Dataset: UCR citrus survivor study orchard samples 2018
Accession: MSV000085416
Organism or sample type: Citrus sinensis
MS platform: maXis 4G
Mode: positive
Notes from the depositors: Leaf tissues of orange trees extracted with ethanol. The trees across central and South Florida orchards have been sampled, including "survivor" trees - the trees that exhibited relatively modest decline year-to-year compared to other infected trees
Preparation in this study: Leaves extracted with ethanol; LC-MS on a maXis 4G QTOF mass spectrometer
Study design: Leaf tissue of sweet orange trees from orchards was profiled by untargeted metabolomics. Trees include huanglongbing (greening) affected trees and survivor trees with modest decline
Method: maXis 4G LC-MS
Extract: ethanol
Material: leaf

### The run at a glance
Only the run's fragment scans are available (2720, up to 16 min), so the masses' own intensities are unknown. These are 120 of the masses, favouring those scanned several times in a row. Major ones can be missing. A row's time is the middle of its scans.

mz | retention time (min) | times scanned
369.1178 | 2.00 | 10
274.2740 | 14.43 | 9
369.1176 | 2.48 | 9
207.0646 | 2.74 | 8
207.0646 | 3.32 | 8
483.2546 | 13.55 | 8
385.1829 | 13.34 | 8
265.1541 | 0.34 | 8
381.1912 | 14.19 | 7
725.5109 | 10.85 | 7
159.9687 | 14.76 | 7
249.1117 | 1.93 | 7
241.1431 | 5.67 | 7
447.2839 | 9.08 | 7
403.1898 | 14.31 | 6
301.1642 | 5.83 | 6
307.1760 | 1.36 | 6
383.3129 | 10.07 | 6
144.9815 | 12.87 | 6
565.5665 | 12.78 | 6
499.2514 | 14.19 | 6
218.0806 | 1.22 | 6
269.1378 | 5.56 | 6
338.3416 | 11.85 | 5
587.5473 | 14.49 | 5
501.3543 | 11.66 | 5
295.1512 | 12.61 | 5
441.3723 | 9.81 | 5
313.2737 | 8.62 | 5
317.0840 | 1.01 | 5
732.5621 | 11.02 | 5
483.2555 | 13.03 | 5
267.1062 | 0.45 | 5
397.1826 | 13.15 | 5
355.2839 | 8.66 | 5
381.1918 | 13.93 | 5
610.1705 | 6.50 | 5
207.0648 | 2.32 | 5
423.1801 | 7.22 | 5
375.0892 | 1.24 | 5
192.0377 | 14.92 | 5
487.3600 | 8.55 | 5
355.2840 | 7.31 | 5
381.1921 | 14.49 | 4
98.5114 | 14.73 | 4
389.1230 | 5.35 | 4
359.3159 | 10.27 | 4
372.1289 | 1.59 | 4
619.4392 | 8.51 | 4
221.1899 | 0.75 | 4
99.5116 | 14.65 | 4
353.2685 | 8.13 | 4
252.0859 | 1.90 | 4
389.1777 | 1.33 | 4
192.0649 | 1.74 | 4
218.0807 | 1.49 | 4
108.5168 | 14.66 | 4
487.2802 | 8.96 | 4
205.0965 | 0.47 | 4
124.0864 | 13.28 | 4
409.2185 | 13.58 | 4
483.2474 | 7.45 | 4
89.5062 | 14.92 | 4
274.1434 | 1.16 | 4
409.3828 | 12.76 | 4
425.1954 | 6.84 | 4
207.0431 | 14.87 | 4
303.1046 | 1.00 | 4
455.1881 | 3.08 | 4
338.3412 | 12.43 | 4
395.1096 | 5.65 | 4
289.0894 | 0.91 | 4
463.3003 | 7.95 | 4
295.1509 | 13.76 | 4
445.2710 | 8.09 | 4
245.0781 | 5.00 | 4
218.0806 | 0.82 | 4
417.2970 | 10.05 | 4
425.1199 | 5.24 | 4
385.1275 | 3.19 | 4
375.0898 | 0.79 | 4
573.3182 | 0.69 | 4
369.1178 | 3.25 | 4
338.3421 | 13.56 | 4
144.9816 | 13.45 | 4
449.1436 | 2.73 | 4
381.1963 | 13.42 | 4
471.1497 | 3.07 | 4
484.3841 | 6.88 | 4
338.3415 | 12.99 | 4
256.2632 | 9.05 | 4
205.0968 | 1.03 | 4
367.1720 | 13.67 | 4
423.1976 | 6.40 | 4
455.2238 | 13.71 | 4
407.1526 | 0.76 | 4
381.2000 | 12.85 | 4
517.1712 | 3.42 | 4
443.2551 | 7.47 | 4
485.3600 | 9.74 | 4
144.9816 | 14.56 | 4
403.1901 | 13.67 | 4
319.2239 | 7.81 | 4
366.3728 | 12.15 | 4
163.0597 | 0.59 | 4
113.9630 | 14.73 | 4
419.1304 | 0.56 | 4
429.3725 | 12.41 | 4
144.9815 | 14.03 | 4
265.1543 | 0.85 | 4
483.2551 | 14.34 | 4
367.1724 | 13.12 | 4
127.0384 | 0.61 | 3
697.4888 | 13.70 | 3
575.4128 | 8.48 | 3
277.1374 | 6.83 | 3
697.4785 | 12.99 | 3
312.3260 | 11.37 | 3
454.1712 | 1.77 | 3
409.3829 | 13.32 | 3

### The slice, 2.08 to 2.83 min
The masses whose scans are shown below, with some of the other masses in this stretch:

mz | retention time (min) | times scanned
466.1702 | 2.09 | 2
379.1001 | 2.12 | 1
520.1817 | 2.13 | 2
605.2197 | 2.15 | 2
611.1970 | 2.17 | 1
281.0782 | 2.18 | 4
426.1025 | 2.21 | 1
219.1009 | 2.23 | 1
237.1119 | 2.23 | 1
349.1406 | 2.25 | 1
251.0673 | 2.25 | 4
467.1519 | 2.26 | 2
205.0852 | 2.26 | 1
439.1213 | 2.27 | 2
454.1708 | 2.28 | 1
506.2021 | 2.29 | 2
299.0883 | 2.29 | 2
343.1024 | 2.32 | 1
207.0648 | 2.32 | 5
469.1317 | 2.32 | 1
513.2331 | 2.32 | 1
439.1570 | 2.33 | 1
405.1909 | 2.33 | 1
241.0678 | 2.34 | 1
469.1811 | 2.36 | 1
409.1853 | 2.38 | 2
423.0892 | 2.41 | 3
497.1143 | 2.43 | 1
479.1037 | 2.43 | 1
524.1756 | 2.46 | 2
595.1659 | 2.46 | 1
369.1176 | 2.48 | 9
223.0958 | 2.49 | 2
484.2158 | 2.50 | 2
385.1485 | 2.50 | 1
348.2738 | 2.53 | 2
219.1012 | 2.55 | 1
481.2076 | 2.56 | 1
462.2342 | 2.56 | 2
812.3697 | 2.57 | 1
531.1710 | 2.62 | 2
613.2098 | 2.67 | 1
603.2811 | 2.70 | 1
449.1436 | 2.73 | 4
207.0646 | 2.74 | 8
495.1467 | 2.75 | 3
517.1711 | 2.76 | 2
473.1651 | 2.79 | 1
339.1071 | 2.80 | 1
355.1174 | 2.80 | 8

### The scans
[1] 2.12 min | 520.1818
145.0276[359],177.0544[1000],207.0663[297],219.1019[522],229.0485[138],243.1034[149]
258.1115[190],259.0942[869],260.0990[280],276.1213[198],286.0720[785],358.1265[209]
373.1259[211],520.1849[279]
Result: Likely formula C25H29NO11 ([M+H]+, ion C25H30NO11+). A better scan would help confirm this. Estimated probability 0.90.
Structure candidates for C25H29NO11 [M+H]+, most likely first:
COc1cc(C(O)C(CO)Oc2ccc(C=CC(=O)NC(CCC(=O)O)C(=O)O)cc2OC)ccc1O (in silico) 0.19
something else 0.81
Peaks:
145.0276 = C9H5O2+
177.0544 = C10H9O3+
207.0663 = C14H9NO+•
219.1019 = C13H15O3+
229.0485 = C13H9O4+
243.1034 = C18H13N+•
258.1115 = C15H16NO3+
259.0942 = C15H15O4+
276.1213 = C15H18NO4+
358.1265 = C19H20NO6+ loss of C6H10O5
373.1259 = C20H21O7+ loss of C5H9NO4
520.1849 = C25H30NO11+ precursor

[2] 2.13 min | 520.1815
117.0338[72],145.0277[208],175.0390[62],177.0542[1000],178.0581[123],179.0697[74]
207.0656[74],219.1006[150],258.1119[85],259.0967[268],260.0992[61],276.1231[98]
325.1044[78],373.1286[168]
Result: The ion is C25H30NO11+. Estimated probability 0.97. Class: Carboxylic acids and derivatives.
Peaks:
117.0338 = C8H5O+
145.0277 = C9H5O2+
175.0390 = C10H7O3+
177.0542 = C10H9O3+
179.0697 = C10H11O3+
207.0656 = C11H11O4+
219.1006 = C13H15O3+
258.1119 = C15H16NO3+
259.0967 = C15H15O4+
276.1231 = C15H18NO4+
325.1044 = C19H17O5+ loss of C6H13NO6
373.1286 = C20H21O7+ loss of C5H9NO4

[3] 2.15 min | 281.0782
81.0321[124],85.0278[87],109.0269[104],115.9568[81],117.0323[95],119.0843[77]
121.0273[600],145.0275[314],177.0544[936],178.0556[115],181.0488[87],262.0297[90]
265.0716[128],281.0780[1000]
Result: Best ion formula, uncertain: C15H14NaO4+. Estimated probability 0.55.
Peaks:
81.0321 = C5H5O+
85.0278 = C4H5O2+ loss of C11H9NaO2
109.0269 = C6H5O2+ loss of C9H9NaO2
117.0323 = C8H5O+ loss of C7H9NaO3
119.0843 = C9H11+ loss of C6H3NaO4
121.0273 = C7H5O2+ loss of C8H9NaO2
145.0275 = C9H5O2+ loss of C6H9NaO2
177.0544 = C10H9O3+ loss of C5H5NaO
181.0488 = C9H9O4+ loss of C6H5Na
281.0780 = C15H14NaO4+ precursor

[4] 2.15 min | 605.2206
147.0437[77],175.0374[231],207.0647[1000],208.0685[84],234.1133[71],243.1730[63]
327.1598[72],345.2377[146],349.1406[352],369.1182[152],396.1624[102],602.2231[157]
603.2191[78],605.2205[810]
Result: [M+Na]+ of C28H38O13; a weak lead is Lyoniresinol 9'-glucoside, COc1cc(C2c3c(cc(OC)c(O)c3OC)CC(CO)C2COC2OC(CO)C(O)C(O)C2O)cc(OC)c1O or something close to it. A better scan would help confirm this. Estimated probability 0.55.
Peaks:
147.0437 = C9H7O2+
175.0374 = C10H7O3+
207.0647 = C11H11O4+
243.1730 = C17H23O+
327.1598 = C20H23O4+
345.2377 = C20H34NaO3+
349.1406 = C20H22NaO4+
369.1182 = C17H21O9+
605.2205 = C28H38NaO13+ precursor

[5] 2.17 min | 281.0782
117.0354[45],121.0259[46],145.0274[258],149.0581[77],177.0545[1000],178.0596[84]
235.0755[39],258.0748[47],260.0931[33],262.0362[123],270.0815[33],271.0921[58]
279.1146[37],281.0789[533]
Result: Best ion formula, uncertain: C15H14NaO4+. Estimated probability 0.60.
Peaks:
121.0259 = C5H6NaO2+ loss of C10H8O2
145.0274 = C9H5O2+ loss of C6H9NaO2
149.0581 = C9H9O2+ loss of C6H5NaO2
177.0545 = C10H9O3+ loss of C5H5NaO
281.0789 = C15H14NaO4+ precursor

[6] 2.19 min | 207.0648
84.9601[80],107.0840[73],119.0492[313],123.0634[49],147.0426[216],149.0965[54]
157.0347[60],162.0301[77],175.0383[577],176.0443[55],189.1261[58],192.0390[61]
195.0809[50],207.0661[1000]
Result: Mass differences fit CH4O to 175.0383, C2H4O2 to 147.0426. Candidate ion formulas, none certain: C11H11O4+ 0.98. If C11H11O4+: assigned ions: 175.0383 C10H7O3+, 147.0426 C9H7O2+, 119.0492 C8H7O+, 107.0840 C8H11+. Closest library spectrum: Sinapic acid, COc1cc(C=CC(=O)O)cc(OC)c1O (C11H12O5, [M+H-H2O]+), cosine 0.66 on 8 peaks; too weak to name it.

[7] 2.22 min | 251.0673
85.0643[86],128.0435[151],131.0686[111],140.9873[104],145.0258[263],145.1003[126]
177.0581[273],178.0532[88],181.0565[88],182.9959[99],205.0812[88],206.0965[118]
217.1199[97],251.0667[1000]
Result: Not annotated.

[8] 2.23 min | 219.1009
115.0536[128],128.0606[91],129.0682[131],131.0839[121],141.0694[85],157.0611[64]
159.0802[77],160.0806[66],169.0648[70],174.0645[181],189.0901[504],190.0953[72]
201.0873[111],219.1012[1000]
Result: The ion is C13H15O3+. Estimated probability 1.00.
Peaks:
115.0536 = C9H7+ loss of C4H8O3
128.0606 = C10H8+•
129.0682 = C10H9+ loss of C3H6O3
131.0839 = C10H11+ loss of C3H4O3
141.0694 = C11H9+ loss of C2H6O3
159.0802 = C11H11O+ loss of C2H4O2
169.0648 = C12H9O+
189.0901 = C12H13O2+ loss of CH2O
219.1012 = C13H15O3+ precursor

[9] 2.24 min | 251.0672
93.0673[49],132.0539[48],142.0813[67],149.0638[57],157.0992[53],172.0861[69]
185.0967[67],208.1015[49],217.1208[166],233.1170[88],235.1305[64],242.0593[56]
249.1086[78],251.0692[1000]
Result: Unassigned.

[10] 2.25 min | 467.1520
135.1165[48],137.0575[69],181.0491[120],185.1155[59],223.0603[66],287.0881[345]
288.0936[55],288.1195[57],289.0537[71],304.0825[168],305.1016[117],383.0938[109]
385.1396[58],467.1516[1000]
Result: Best ion formula, uncertain: C20H28NaO11+. This ion alone may not settle the call. Estimated probability 0.61.
Peaks:
135.1165 = C10H15+
137.0575 = C6H10NaO2+
181.0491 = C9H9O4+
185.1155 = C10H17O3+
223.0603 = C11H11O5+
287.0881 = C14H16NaO5+ loss of C6H12O6
288.1195 = C13H20O7+•
305.1016 = C16H17O6+
467.1516 = C20H28NaO11+ precursor

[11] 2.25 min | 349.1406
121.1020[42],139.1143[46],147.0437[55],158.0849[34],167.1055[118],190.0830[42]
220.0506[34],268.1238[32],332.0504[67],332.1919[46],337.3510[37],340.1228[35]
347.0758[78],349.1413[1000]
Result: Best ion formula, uncertain: C20H22NaO4+. This ion alone may not settle the call.

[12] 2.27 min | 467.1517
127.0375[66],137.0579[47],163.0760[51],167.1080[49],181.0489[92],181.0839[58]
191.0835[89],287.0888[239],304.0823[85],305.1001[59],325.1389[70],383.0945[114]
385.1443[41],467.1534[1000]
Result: Best ion formula, uncertain: C20H28NaO11+. Estimated probability 0.60.
Peaks:
127.0375 = C6H7O3+
137.0579 = C8H9O2+
181.0489 = C9H9O4+
287.0888 = C14H16NaO5+ loss of C6H12O6
325.1389 = C18H22NaO4+ loss of C2H6O7
385.1443 = C16H26NaO9+ loss of C4H2O2
467.1534 = C20H28NaO11+ precursor

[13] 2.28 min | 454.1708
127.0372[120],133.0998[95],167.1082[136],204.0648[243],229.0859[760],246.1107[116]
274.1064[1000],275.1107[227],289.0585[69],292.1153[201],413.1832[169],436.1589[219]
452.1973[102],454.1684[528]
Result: Best ion formula, uncertain: C21H28NO10+. Estimated probability 0.84.
Peaks:
133.0998 = C10H13+
204.0648 = C11H10NO3+
229.0859 = C14H13O3+
246.1107 = C14H16NO3+
274.1064 = C15H16NO4+ loss of C6H12O6
292.1153 = C15H18NO5+ loss of C6H10O5
436.1589 = C21H26NO9+ loss of H2O
454.1684 = C21H28NO10+ precursor

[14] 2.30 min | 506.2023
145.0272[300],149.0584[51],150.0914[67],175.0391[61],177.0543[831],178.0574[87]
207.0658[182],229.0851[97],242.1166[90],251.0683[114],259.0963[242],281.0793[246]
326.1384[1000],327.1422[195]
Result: Best ion formula, uncertain: C25H32NO10+. Estimated probability 0.82.
Peaks:
145.0272 = C9H5O2+
149.0584 = C9H9O2+
150.0914 = C9H12NO+
175.0391 = C10H7O3+
177.0543 = C10H9O3+
207.0658 = C11H11O4+
229.0851 = C14H13O3+
242.1166 = C15H16NO2+
251.0683 = C16H11O3+
259.0963 = C15H15O4+
281.0793 = C17H13O4+
326.1384 = C19H20NO4+ loss of C6H12O6

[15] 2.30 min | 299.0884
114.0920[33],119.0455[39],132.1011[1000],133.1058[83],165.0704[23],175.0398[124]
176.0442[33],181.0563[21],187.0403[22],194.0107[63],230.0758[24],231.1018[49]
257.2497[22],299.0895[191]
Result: Best ion formula, uncertain: C15H16NaO5+. A better scan would help confirm this. Some main peaks are unassigned, so the spectrum may be mixed.

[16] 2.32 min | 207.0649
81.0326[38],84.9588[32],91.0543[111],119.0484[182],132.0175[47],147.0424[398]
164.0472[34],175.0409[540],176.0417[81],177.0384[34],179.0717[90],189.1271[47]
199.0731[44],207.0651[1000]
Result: The ion is C11H11O4+. A better scan would help confirm this.

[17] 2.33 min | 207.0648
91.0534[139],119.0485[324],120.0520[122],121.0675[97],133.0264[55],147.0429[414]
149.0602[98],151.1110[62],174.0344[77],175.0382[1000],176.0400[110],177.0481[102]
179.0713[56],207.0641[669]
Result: The ion is C11H11O4+. A better scan would help confirm this. Estimated probability 0.98.
Peaks:
91.0534 = C7H7+ loss of C4H4O4
119.0485 = C8H7O+ loss of C3H4O3
147.0429 = C9H7O2+ loss of C2H4O2
149.0602 = C9H9O2+ loss of C2H2O2
175.0382 = C10H7O3+ loss of CH4O
207.0641 = C11H11O4+ precursor

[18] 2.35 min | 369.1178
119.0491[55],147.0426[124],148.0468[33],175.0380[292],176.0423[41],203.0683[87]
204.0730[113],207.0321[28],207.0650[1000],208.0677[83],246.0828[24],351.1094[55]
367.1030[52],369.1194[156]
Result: [M+H-H2O]+ of C17H22O10; a weak lead is COc1cc(C=CC(=O)OC2C(CO)OC(O)C(O)C2O)cc(OC)c1O or something close to it. Estimated probability 0.50.
Peaks:
119.0491 = C8H7O+
147.0426 = C9H7O2+
175.0380 = C10H7O3+ loss of C7H14O6
203.0683 = C12H11O3+ loss of C5H10O6
207.0650 = C11H11O4+ loss of C6H10O5
369.1194 = C17H21O9+ precursor

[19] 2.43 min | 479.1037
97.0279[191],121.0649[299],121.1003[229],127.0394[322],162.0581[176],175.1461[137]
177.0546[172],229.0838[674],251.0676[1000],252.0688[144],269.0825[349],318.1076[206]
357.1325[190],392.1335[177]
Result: By mass alone: 121.1003 C9H13+, 121.0649 C8H9O+.

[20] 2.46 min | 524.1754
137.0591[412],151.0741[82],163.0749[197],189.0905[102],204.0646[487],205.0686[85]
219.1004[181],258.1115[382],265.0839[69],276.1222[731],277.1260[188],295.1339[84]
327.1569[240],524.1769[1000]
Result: Candidate ion formulas, none certain: C24H30NO12+ 0.49.

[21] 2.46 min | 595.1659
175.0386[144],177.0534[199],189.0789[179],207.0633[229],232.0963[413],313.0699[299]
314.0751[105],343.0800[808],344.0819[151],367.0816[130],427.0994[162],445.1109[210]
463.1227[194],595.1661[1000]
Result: The ion is C27H31O15+. Estimated probability 0.99. Class: Flavonoids.
Peaks:
175.0386 = C10H7O3+
177.0534 = C10H9O3+
207.0633 = C11H11O4+
313.0699 = C17H13O6+
343.0800 = C18H15O7+
367.0816 = C20H15O7+
427.0994 = C22H19O9+ loss of C5H12O6
445.1109 = C22H21O10+ loss of C5H10O5
463.1227 = C22H23O11+ loss of C5H8O4
595.1661 = C27H31O15+ precursor

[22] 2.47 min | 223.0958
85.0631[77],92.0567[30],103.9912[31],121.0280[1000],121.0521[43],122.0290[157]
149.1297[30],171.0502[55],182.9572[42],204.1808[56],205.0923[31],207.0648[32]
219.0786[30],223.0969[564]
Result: Likely formula C12H14O4 ([M+H]+, ion C12H15O4+). Estimated probability 0.82.
Peaks:
121.0280 = C7H5O2+ loss of C5H10O2
223.0969 = C12H15O4+ precursor

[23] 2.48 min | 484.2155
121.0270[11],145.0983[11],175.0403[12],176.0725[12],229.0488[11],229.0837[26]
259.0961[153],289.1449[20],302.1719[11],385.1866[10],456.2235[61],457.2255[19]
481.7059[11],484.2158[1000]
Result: Candidate ion formulas, none certain: C23H34NO10+ 0.21.

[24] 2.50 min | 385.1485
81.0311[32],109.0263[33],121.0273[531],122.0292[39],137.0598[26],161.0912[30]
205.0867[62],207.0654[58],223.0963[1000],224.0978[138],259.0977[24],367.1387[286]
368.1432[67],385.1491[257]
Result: The ion is C18H25O9+. Estimated probability 0.99.
Peaks:
121.0273 = C7H5O2+
207.0654 = C11H11O4+ loss of C7H14O5
223.0963 = C12H15O4+ loss of C6H10O5
367.1387 = C18H23O8+ loss of H2O
385.1491 = C18H25O9+ precursor

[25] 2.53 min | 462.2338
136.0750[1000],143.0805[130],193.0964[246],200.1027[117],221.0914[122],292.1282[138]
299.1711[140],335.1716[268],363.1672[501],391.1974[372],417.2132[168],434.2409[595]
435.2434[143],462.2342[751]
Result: Likely formula C22H31N5O6 ([M+H]+, ion C22H32N5O6+). Estimated probability 1.00.
Peaks:
136.0750 = C8H10NO+
143.0805 = C6H11N2O2+
193.0964 = C10H13N2O2+
200.1027 = C8H14N3O3+
221.0914 = C11H13N2O3+
292.1282 = C14H18N3O4+ loss of C8H14N2O2
299.1711 = C13H23N4O4+ loss of C9H9NO2
391.1974 = C19H27N4O5+ loss of C3H5NO
417.2132 = C21H29N4O5+ loss of CH3NO
434.2409 = C21H32N5O5+ loss of CO
462.2342 = C22H32N5O6+ precursor

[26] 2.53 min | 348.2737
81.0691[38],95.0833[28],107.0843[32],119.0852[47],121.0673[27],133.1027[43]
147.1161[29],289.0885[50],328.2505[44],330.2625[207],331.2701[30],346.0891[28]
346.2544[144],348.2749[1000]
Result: Best ion formula, uncertain: C18H38NO5+.

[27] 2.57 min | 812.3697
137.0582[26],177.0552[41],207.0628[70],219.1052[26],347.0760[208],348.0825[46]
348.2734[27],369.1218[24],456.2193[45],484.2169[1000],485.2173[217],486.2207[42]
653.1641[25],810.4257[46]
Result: Best ion formula, uncertain: C39H58NO17+. Estimated probability 0.51.
Peaks:
207.0628 = C11H11O4+
347.0760 = C17H15O8+
456.2193 = C22H34NO9+
484.2169 = C23H34NO10+

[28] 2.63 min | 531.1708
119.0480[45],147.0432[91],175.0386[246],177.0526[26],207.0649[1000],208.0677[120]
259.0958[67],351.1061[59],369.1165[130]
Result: The ion is C23H31O14+. Estimated probability 1.00. Class: Cinnamic acids and derivatives.
Peaks:
119.0480 = C8H7O+
147.0432 = C9H7O2+
175.0386 = C10H7O3+
207.0649 = C11H11O4+
259.0958 = C15H15O4+
351.1061 = C17H19O8+ loss of C6H12O6
369.1165 = C17H21O9+ loss of C6H10O5

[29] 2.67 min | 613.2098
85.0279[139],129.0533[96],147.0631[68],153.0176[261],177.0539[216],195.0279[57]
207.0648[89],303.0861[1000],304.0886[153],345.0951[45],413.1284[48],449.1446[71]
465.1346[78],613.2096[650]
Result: Likely formula C28H36O15 ([M+H]+, ion C28H37O15+). Estimated probability 0.89. Class: Flavonoids.
Peaks:
85.0279 = C4H5O2+
129.0533 = C6H9O3+
153.0176 = C7H5O4+
177.0539 = C10H9O3+
195.0279 = C9H7O5+
207.0648 = C11H11O4+
303.0861 = C16H15O6+
345.0951 = C18H17O7+
413.1284 = C15H25O13+
449.1446 = C22H25O10+ loss of C6H12O5
465.1346 = C22H25O11+ loss of C6H12O4

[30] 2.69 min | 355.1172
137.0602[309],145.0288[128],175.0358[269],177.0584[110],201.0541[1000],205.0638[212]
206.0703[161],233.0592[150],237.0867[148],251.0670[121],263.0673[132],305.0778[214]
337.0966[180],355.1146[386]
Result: Likely formula C20H18O6 ([M+H]+, ion C20H19O6+). Estimated probability 0.76.
Peaks:
137.0602 = C8H9O2+
145.0288 = C9H5O2+
201.0541 = C12H9O3+ loss of C8H10O3
205.0638 = C15H9O+ loss of C5H10O5
206.0703 = C15H10O+•
233.0592 = C16H9O2+ loss of C4H10O4
263.0673 = C17H11O3+ loss of C3H8O3
305.0778 = C19H13O4+
355.1146 = C20H19O6+ precursor

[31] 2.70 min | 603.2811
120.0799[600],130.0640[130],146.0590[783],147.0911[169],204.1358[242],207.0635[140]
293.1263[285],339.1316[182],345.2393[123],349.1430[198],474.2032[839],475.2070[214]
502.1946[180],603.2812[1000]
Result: Likely formula C33H38N4O7 ([M+H]+, ion C33H39N4O7+). Estimated probability 0.84.
Peaks:
120.0799 = C8H10N+
130.0640 = C9H8N+
146.0590 = C9H8NO+
147.0911 = C9H11N2+
207.0635 = C11H11O4+
293.1263 = C18H17N2O2+
339.1316 = C19H19N2O4+
502.1946 = C28H28N3O6+ loss of C5H11NO
603.2812 = C33H39N4O7+ precursor

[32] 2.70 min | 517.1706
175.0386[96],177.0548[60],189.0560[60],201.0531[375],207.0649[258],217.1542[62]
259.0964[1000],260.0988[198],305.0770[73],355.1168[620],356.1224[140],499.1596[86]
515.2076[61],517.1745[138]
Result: The ion is C26H29O11+. Estimated probability 0.98.
Peaks:
175.0386 = C10H7O3+
177.0548 = C10H9O3+
201.0531 = C12H9O3+
207.0649 = C11H11O4+
259.0964 = C15H15O4+
355.1168 = C20H19O6+ loss of C6H10O5
499.1596 = C26H27O10+ loss of H2O

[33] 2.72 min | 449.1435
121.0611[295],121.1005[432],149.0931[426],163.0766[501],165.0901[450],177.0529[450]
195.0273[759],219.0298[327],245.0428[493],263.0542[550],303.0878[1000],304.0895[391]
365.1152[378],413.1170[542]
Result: Likely formula C22H24O10 ([M+H]+, ion C22H25O10+).

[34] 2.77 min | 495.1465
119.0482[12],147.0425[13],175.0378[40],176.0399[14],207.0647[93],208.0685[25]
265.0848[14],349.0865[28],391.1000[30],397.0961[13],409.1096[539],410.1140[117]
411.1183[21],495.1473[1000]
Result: Likely COc1cc(C=CC(=O)OCC2OC(OC(C)(C)C(=O)O)C(O)C(O)C2O)cc(OC)c1O or a close isomer (C21H28O12, [M+Na]+). Estimated probability 0.73. Class: Cinnamic acids and derivatives.
Peaks:
175.0378 = C10H7O3+
207.0647 = C11H11O4+
349.0865 = C15H18NaO8+ loss of C6H10O4
495.1473 = C21H28NaO12+ precursor

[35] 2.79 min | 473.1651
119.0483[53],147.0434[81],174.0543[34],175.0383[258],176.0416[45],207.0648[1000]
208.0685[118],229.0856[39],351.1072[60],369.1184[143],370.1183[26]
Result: Comes out with scan 34, and the two masses fit one molecule, C21H28O12, as [M+Na]+ there and [M+H]+ here. [M+H]+ of C21H28O12; a weak lead is COc1cc(C=CC(=O)OCC2OC(OC(C)(C)C(=O)O)C(O)C(O)C2O)cc(OC)c1O or something close to it. Estimated probability 0.52. Class: Cinnamic acids and derivatives.
Peaks:
119.0483 = C8H7O+
147.0434 = C9H7O2+
175.0383 = C10H7O3+
207.0648 = C11H11O4+
351.1072 = C17H19O8+ loss of C4H10O4
369.1184 = C17H21O9+ loss of C4H8O3

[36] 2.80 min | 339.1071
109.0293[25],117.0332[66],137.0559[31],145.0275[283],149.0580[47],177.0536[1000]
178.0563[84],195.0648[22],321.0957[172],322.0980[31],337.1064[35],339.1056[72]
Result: [M+H-H2O]+ of C16H20O9; a weak lead is HY-N2723, COc1cc(C=CC(=O)OCC2OC(O)C(O)C(O)C2O)ccc1O or something close to it. Estimated probability 0.51. Class: Cinnamic acids and derivatives.
Structure candidates for C16H20O9 [M+H-H2O]+, most likely first:
HY-N2723, COc1cc(C=CC(=O)OCC2OC(O)C(O)C(O)C2O)ccc1O 0.19
Feruloyl Hexoside, COc1cc(C=CC(=O)OC2OC(CO)C(O)C(O)C2O)ccc1O 0.14
something else 0.67
Peaks:
117.0332 = C8H5O+
145.0275 = C9H5O2+ loss of C7H14O6
149.0580 = C9H9O2+ loss of C7H10O6
177.0536 = C10H9O3+ loss of C6H10O5
321.0957 = C16H17O7+ loss of H2O
339.1056 = C16H19O8+ precursor

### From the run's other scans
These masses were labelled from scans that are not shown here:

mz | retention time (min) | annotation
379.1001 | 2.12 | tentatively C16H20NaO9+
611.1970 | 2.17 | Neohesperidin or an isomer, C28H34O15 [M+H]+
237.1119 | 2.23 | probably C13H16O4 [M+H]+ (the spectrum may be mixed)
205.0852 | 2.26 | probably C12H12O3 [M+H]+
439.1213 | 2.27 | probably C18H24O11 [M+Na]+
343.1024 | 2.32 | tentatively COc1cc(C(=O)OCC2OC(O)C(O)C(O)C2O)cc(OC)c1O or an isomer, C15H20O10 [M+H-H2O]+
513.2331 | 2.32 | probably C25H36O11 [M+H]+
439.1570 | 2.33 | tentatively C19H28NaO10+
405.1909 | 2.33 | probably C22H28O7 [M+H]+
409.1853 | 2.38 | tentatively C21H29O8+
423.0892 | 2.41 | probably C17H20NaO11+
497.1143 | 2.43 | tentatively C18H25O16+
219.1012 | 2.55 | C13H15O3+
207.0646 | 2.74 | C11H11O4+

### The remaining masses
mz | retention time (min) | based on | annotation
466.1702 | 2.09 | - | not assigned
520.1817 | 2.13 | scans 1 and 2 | probably C25H29NO11 [M+H]+
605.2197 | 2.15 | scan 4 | tentatively Lyoniresinol 9'-glucoside or an isomer, C28H38O13 [M+Na]+
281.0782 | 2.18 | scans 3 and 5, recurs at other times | tentatively C15H14NaO4+ (perhaps background, or a peak's tail)
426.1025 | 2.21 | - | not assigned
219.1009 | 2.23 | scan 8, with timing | probably [M+H-H2O]+ of the molecule that gives 237.1119 (C13H16O4)
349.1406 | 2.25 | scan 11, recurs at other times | tentatively C20H22NaO4+ (perhaps background, or a peak's tail)
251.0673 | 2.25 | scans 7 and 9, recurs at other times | not assigned (perhaps background, or a peak's tail)
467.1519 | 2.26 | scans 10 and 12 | tentatively C20H28NaO11+
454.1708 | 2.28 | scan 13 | tentatively C21H28NO10+
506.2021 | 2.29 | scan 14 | tentatively C25H32NO10+
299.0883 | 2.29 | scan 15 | tentatively C15H16NaO5+ (the spectrum may be mixed)
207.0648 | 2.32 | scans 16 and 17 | probably C11H11O4+
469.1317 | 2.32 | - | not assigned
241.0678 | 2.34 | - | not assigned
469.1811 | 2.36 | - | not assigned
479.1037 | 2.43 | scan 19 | not assigned
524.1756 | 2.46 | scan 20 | not assigned
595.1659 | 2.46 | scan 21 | C27H31O15+
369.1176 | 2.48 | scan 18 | tentatively COc1cc(C=CC(=O)OC2C(CO)OC(O)C(O)C2O)cc(OC)c1O or an isomer, C17H22O10 [M+H-H2O]+
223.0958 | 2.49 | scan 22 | probably C12H14O4 [M+H]+
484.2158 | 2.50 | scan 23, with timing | probably [M+Na]+ of the molecule that gives 462.2342 (C22H31N5O6)
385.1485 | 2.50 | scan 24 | C18H25O9+
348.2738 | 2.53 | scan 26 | tentatively C18H38NO5+
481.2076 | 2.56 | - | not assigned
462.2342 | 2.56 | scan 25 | probably C22H31N5O6 [M+H]+
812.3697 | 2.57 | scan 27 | tentatively C39H58NO17+
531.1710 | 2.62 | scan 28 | C23H31O14+
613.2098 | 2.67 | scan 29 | probably C28H36O15 [M+H]+
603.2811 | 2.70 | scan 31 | probably C33H38N4O7 [M+H]+
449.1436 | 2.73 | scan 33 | probably C22H24O10 [M+H]+
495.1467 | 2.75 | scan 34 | likely COc1cc(C=CC(=O)OCC2OC(OC(C)(C)C(=O)O)C(O)C(O)C2O)cc(OC)c1O or an isomer, C21H28O12 [M+Na]+
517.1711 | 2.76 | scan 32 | C26H29O11+
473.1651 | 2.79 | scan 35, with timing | probably [M+H]+ of the molecule that gives 495.1467 (C21H28O12)
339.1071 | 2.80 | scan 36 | tentatively HY-N2723 or an isomer, C16H20O9 [M+H-H2O]+
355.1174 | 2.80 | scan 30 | probably C20H18O6 [M+H]+

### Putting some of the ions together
- At 2.23 min, 2 masses probably come from one molecule, C13H16O4: 237.1119 [M+H]+ and 219.1009 [M+H-H2O]+.
- At 2.56 min, 2 masses probably come from one molecule, C22H31N5O6: 462.2342 [M+H]+ and 484.2158 [M+Na]+.
- At 2.75 min, 2 masses probably come from one molecule, likely COc1cc(C=CC(=O)OCC2OC(OC(C)(C)C(=O)O)C(O)C(O)C2O)cc(OC)c1O or an isomer (C21H28O12): 495.1467 [M+Na]+ and 473.1651 [M+H]+.